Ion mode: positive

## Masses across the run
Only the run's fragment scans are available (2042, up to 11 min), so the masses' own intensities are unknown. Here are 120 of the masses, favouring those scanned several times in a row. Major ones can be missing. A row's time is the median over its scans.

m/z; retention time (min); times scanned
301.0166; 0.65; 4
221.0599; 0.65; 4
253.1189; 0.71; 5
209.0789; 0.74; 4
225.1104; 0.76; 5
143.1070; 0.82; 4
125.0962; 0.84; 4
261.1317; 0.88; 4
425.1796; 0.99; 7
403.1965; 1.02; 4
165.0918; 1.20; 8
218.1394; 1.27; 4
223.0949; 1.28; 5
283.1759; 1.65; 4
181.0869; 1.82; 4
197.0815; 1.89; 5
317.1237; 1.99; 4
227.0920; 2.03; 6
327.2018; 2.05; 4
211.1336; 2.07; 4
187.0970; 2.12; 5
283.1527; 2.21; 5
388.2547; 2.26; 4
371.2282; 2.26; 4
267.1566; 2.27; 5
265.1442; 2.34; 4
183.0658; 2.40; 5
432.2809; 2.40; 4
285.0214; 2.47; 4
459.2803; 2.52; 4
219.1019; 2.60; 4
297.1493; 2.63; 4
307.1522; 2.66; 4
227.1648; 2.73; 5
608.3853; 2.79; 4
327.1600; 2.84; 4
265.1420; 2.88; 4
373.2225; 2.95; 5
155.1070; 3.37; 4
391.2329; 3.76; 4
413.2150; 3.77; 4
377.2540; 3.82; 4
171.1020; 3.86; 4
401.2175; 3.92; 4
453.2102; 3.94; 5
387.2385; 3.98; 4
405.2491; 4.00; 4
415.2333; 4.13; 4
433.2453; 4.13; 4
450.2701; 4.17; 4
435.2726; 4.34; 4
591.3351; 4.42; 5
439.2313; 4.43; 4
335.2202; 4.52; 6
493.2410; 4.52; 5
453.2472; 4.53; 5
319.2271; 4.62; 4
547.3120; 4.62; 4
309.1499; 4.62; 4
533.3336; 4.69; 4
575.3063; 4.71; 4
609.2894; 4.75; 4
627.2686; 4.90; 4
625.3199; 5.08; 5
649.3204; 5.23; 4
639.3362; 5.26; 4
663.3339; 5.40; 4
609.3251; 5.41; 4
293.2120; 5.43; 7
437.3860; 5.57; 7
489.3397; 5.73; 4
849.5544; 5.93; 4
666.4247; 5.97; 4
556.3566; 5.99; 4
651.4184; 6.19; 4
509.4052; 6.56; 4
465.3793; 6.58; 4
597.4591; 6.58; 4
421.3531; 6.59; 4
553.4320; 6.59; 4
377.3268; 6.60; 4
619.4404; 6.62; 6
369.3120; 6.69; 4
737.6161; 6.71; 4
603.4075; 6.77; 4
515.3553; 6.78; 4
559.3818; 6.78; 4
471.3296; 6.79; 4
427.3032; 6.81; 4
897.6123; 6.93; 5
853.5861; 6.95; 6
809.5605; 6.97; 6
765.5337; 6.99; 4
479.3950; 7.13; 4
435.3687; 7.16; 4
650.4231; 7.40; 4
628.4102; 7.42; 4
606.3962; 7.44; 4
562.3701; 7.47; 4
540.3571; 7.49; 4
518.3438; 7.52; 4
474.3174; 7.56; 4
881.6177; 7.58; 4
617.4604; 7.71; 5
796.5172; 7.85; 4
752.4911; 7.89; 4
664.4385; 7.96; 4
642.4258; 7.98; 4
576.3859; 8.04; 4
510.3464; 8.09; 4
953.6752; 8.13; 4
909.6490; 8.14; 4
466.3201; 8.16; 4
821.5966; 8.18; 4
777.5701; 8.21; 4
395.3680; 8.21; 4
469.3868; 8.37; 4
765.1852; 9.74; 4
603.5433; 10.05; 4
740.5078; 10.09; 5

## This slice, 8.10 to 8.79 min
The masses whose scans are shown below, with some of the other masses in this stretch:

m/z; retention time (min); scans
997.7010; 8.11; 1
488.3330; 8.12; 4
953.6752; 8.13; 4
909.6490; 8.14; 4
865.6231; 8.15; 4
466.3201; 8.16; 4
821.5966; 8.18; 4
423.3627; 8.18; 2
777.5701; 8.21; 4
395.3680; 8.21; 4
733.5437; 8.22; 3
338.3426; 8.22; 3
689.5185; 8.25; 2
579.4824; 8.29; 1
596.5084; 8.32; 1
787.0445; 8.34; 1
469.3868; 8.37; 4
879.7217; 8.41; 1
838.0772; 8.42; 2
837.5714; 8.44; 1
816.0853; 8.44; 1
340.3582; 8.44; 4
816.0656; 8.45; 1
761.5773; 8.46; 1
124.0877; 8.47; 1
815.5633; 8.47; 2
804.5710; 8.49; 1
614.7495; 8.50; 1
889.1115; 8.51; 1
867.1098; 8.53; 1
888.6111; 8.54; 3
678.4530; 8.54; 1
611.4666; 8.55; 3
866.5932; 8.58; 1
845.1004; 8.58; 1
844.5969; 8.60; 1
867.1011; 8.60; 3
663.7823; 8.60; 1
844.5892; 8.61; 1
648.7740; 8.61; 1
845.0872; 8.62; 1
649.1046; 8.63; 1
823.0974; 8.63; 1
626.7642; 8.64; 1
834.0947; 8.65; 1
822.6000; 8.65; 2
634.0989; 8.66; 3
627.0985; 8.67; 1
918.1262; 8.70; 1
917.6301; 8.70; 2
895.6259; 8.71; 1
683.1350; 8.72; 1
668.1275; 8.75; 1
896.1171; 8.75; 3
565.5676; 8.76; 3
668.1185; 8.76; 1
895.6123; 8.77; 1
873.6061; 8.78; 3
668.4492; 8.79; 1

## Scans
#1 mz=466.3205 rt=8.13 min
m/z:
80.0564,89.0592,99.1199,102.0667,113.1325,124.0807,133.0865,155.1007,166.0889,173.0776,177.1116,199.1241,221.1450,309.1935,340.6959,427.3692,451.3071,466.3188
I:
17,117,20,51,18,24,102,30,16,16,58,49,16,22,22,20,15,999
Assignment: Fragments with one fitting formula: 133.0865 C6H13O3+, 113.1325 C8H17+, 89.0592 C4H9O2+. Commonly read as 133.0865 (polyethylene glycol unit), 89.0592 (polyethylene glycol unit), though other structures fit. No confident formula. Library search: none.

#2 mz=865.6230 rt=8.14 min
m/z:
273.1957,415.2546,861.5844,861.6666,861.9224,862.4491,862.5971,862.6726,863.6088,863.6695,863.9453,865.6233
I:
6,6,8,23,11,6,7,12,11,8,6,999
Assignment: Ion formula probably C44H90NaO14+. This ion alone may not settle the call.

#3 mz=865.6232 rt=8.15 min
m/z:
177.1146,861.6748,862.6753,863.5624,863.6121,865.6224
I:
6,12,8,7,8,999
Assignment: Ion formula probably C44H90NaO14+. This ion alone may not settle the call.

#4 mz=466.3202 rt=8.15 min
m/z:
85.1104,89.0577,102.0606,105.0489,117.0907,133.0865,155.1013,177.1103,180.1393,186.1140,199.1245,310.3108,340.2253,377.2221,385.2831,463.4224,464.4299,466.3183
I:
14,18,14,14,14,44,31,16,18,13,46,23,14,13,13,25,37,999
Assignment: Fragments with one fitting formula: 133.0865 C6H13O3+. Commonly read as 133.0865 (polyethylene glycol unit), though other structures fit. No confident formula. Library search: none.

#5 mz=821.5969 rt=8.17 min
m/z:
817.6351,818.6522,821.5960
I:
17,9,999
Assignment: Ion formula probably C42H86NaO13+. This ion alone may not settle the call.

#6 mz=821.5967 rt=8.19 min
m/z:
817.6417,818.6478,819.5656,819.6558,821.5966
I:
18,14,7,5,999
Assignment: Ion formula probably C42H86NaO13+. This ion alone may not settle the call.

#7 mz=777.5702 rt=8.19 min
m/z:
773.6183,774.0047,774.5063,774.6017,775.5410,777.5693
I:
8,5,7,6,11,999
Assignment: Composition C40H82NaO12+; not identified further. This ion alone may not settle the call.

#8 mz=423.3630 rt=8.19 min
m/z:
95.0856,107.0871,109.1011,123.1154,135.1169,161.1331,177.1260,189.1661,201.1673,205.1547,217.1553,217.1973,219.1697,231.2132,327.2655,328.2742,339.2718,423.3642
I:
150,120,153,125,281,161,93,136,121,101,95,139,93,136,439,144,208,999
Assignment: Composition C30H47O+; not identified further. This scan alone may not settle the call.

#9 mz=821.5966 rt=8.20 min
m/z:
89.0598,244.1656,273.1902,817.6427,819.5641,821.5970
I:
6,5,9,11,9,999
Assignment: Ion formula probably C42H86NaO13+. This ion alone may not settle the call.

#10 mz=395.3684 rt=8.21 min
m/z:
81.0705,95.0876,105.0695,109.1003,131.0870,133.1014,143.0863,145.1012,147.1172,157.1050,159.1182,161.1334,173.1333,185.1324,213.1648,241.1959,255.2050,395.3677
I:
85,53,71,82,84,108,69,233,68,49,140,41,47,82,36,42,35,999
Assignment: Ion formula probably C29H47+. Class: Steroids and steroid derivatives.
Possible structures (probability): Ikshusterol, CCC(CCC(C)C1CCC2C3C(O)C=C4CC(O)CCC4(C)C3CCC12C)C(C)C as [M+H-2H2O]+ 0.19; Stigmast-4-ene-3,6-diol, CCC(CCC(C)C1CCC2C3CC(O)C4=CC(O)CCC4(C)C3CCC12C)C(C)C as [M+H-2H2O]+ 0.04; CCC(CCC(C)C1CCC2C3C=CC4=CC=CCC4(C)C3CCC12C)C(C)C as [M+H]+ 0.04; something else 0.73

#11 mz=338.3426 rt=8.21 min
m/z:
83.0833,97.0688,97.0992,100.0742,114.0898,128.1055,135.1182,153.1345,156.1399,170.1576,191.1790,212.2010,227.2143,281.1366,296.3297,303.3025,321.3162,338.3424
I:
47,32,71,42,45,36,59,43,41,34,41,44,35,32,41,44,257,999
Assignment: Neutral losses: NH3 to 321.3162. Fragments: 321.3162 C22H41O+, 212.2010 C13H26NO+. Likely the lipid FA 22:1 amide (C22H43NO, [M+H]+).

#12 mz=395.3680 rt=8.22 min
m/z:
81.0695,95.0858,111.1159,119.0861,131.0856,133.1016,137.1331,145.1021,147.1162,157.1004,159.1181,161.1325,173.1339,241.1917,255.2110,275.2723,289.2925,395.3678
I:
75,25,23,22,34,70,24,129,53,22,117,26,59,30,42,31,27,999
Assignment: Composition C29H47+; not identified further. This scan alone may not settle the call.

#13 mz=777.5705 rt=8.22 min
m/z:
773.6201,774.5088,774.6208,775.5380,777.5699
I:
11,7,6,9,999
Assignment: Ion formula probably C40H82NaO12+. This ion alone may not settle the call.

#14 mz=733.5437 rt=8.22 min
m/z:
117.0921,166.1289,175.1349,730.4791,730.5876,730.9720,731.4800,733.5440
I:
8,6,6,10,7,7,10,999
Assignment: Composition C38H78NaO11+; not identified further. This ion alone may not settle the call.

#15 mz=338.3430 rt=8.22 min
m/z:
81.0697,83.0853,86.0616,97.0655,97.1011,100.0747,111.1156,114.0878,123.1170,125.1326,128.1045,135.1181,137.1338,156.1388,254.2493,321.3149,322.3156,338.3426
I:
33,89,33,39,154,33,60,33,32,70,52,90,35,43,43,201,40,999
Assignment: A weak lead: FA 22:1 amide, C22H43NO, [M+H]+.

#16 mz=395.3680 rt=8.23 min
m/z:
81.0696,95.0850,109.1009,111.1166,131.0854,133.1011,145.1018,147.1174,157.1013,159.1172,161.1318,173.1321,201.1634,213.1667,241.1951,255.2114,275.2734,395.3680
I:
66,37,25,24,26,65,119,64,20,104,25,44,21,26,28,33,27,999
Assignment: Ion formula probably C29H47+. Class: Steroids and steroid derivatives.
Possible structures (probability): Ikshusterol, CCC(CCC(C)C1CCC2C3C(O)C=C4CC(O)CCC4(C)C3CCC12C)C(C)C as [M+H-2H2O]+ 0.19; Stigmast-4-ene-3,6-diol, CCC(CCC(C)C1CCC2C3CC(O)C4=CC(O)CCC4(C)C3CCC12C)C(C)C as [M+H-2H2O]+ 0.04; CCC(CCC(C)C1CCC2C3C=CC4=CC=CCC4(C)C3CCC12C)C(C)C as [M+H]+ 0.04; something else 0.73

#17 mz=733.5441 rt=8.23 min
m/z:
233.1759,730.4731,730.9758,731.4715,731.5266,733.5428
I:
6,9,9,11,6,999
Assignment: Ion formula probably C38H78NaO11+. This ion alone may not settle the call.

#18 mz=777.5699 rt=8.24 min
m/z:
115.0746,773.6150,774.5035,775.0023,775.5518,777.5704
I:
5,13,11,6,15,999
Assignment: Ion formula probably C40H82NaO12+. This ion alone may not settle the call.

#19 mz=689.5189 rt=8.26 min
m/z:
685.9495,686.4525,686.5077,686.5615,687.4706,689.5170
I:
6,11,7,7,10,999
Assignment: Ion formula probably C36H74NaO10+. This ion alone may not settle the call.

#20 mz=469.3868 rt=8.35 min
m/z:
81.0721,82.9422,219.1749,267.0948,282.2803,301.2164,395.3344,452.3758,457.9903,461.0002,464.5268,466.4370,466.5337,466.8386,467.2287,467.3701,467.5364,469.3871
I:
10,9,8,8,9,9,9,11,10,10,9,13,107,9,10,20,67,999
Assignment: Ion formula probably C26H54NaO5+. This ion alone may not settle the call.

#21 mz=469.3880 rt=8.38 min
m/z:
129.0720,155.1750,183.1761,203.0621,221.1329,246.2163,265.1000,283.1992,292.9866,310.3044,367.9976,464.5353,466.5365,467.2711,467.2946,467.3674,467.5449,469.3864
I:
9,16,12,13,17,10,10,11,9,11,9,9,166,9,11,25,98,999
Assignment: Ion formula probably C26H54NaO5+. This ion alone may not settle the call.

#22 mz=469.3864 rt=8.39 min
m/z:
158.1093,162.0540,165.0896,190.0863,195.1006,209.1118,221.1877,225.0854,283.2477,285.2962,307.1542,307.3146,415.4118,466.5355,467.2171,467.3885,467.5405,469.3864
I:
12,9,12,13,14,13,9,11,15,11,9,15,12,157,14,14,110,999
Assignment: Ion formula probably C26H54NaO5+. This ion alone may not settle the call.

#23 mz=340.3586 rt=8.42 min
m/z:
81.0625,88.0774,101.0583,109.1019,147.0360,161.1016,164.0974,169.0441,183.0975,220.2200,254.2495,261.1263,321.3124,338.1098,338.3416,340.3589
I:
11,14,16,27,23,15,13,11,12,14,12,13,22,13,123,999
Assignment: Ion formula probably C22H46NO+. This scan alone may not settle the call.

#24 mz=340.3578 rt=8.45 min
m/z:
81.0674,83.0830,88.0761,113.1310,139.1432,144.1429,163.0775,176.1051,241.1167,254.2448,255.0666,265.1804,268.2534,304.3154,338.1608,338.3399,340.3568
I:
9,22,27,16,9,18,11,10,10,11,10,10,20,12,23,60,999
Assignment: Ion formula probably C22H46NO+. This scan alone may not settle the call.

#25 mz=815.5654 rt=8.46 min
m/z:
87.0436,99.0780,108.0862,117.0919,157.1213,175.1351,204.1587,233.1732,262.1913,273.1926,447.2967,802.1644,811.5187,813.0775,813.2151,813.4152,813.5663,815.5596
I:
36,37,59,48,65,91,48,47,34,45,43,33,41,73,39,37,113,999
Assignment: Fragments with one fitting formula: 117.0919 C6H13O2+, 87.0436 C4H7O2+. No confident formula. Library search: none.

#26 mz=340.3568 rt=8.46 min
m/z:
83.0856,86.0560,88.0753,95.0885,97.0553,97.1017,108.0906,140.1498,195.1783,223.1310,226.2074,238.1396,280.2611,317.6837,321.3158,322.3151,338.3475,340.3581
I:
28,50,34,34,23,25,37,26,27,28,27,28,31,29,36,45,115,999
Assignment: Ion formula probably C22H46NO+. This scan alone may not settle the call.

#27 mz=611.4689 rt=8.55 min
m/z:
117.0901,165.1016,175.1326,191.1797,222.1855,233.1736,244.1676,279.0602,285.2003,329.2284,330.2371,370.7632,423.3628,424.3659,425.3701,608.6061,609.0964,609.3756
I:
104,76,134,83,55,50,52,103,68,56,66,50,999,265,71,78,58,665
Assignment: Ion formula probably C39H63O5+. This scan alone may not settle the call.

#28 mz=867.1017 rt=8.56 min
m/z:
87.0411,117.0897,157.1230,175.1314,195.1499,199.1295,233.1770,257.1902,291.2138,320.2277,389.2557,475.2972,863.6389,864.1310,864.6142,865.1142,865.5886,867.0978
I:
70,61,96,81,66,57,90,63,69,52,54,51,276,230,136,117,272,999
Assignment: Fragments with one fitting formula: 157.1230 C9H17O2+. No confident formula. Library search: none.

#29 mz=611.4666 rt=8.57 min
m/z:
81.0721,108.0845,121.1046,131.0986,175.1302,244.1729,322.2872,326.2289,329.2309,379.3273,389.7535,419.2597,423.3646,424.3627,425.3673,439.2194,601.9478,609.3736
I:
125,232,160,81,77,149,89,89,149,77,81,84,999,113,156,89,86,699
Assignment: Ion formula probably C39H63O5+. This scan alone may not settle the call. Much of the strong signal is not assigned to this ion.

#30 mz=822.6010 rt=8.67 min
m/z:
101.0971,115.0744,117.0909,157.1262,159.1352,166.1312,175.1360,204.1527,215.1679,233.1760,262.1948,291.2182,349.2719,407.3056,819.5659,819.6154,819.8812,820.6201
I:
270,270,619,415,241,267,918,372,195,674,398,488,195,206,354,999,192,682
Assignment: Ion formula probably C47H85NO8P+. This scan alone may not settle the call.

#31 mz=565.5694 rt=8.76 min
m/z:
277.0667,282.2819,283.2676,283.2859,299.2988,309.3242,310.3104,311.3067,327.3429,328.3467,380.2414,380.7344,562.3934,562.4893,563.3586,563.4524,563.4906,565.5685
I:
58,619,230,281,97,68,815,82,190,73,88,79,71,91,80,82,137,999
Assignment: Ion formula probably C36H73N2O2+. This scan alone may not settle the call.

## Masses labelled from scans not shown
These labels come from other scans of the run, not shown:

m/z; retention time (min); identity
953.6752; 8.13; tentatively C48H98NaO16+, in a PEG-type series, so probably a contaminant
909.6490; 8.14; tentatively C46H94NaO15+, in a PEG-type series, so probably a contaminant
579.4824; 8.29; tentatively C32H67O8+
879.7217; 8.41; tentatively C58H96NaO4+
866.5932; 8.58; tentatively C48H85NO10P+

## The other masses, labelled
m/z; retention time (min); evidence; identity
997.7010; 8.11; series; likely a PEG-type polymer or detergent, in a series with steps of C2H4O
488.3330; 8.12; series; likely a PEG-type polymer or detergent, in a series with steps of C2H4O
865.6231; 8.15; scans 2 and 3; tentatively C44H90NaO14+, in a PEG-type series, so probably a contaminant
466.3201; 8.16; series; likely a PEG-type polymer or detergent, in a series with steps of C2H4O
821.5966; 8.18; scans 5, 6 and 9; tentatively C42H86NaO13+, in a PEG-type series, so probably a contaminant
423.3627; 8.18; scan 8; probably C30H47O+
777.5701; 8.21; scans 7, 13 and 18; probably C40H82NaO12+, in a PEG-type series, so probably a contaminant
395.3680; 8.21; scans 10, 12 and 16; tentatively C29H47+
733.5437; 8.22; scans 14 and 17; probably C38H78NaO11+, in a PEG-type series, so probably a contaminant
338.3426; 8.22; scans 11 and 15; likely FA 22:1 amide, C22H43NO [M+H]+, usually a lab contaminant
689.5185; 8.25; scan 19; tentatively C36H74NaO10+, in a PEG-type series, so probably a contaminant
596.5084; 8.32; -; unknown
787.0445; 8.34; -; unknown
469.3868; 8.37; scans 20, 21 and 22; tentatively C26H54NaO5+
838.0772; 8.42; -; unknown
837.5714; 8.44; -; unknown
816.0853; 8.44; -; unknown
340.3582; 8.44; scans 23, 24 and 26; tentatively C22H46NO+
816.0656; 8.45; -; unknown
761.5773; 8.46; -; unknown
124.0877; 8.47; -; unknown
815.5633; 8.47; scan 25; unknown
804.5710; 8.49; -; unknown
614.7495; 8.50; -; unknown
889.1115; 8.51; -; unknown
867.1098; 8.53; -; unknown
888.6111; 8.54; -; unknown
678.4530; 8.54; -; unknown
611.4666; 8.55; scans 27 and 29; tentatively C39H63O5+
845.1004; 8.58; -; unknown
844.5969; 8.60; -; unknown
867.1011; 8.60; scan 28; unknown
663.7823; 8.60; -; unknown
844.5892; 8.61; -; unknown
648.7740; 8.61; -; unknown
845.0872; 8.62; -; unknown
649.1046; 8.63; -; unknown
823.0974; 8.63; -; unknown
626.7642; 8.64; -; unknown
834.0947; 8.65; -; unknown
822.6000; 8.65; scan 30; tentatively C47H85NO8P+
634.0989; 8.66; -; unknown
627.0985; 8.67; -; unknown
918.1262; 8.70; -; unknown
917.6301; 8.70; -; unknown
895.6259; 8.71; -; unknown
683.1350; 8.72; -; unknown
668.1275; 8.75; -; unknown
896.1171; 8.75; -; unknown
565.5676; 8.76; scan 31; tentatively C36H73N2O2+
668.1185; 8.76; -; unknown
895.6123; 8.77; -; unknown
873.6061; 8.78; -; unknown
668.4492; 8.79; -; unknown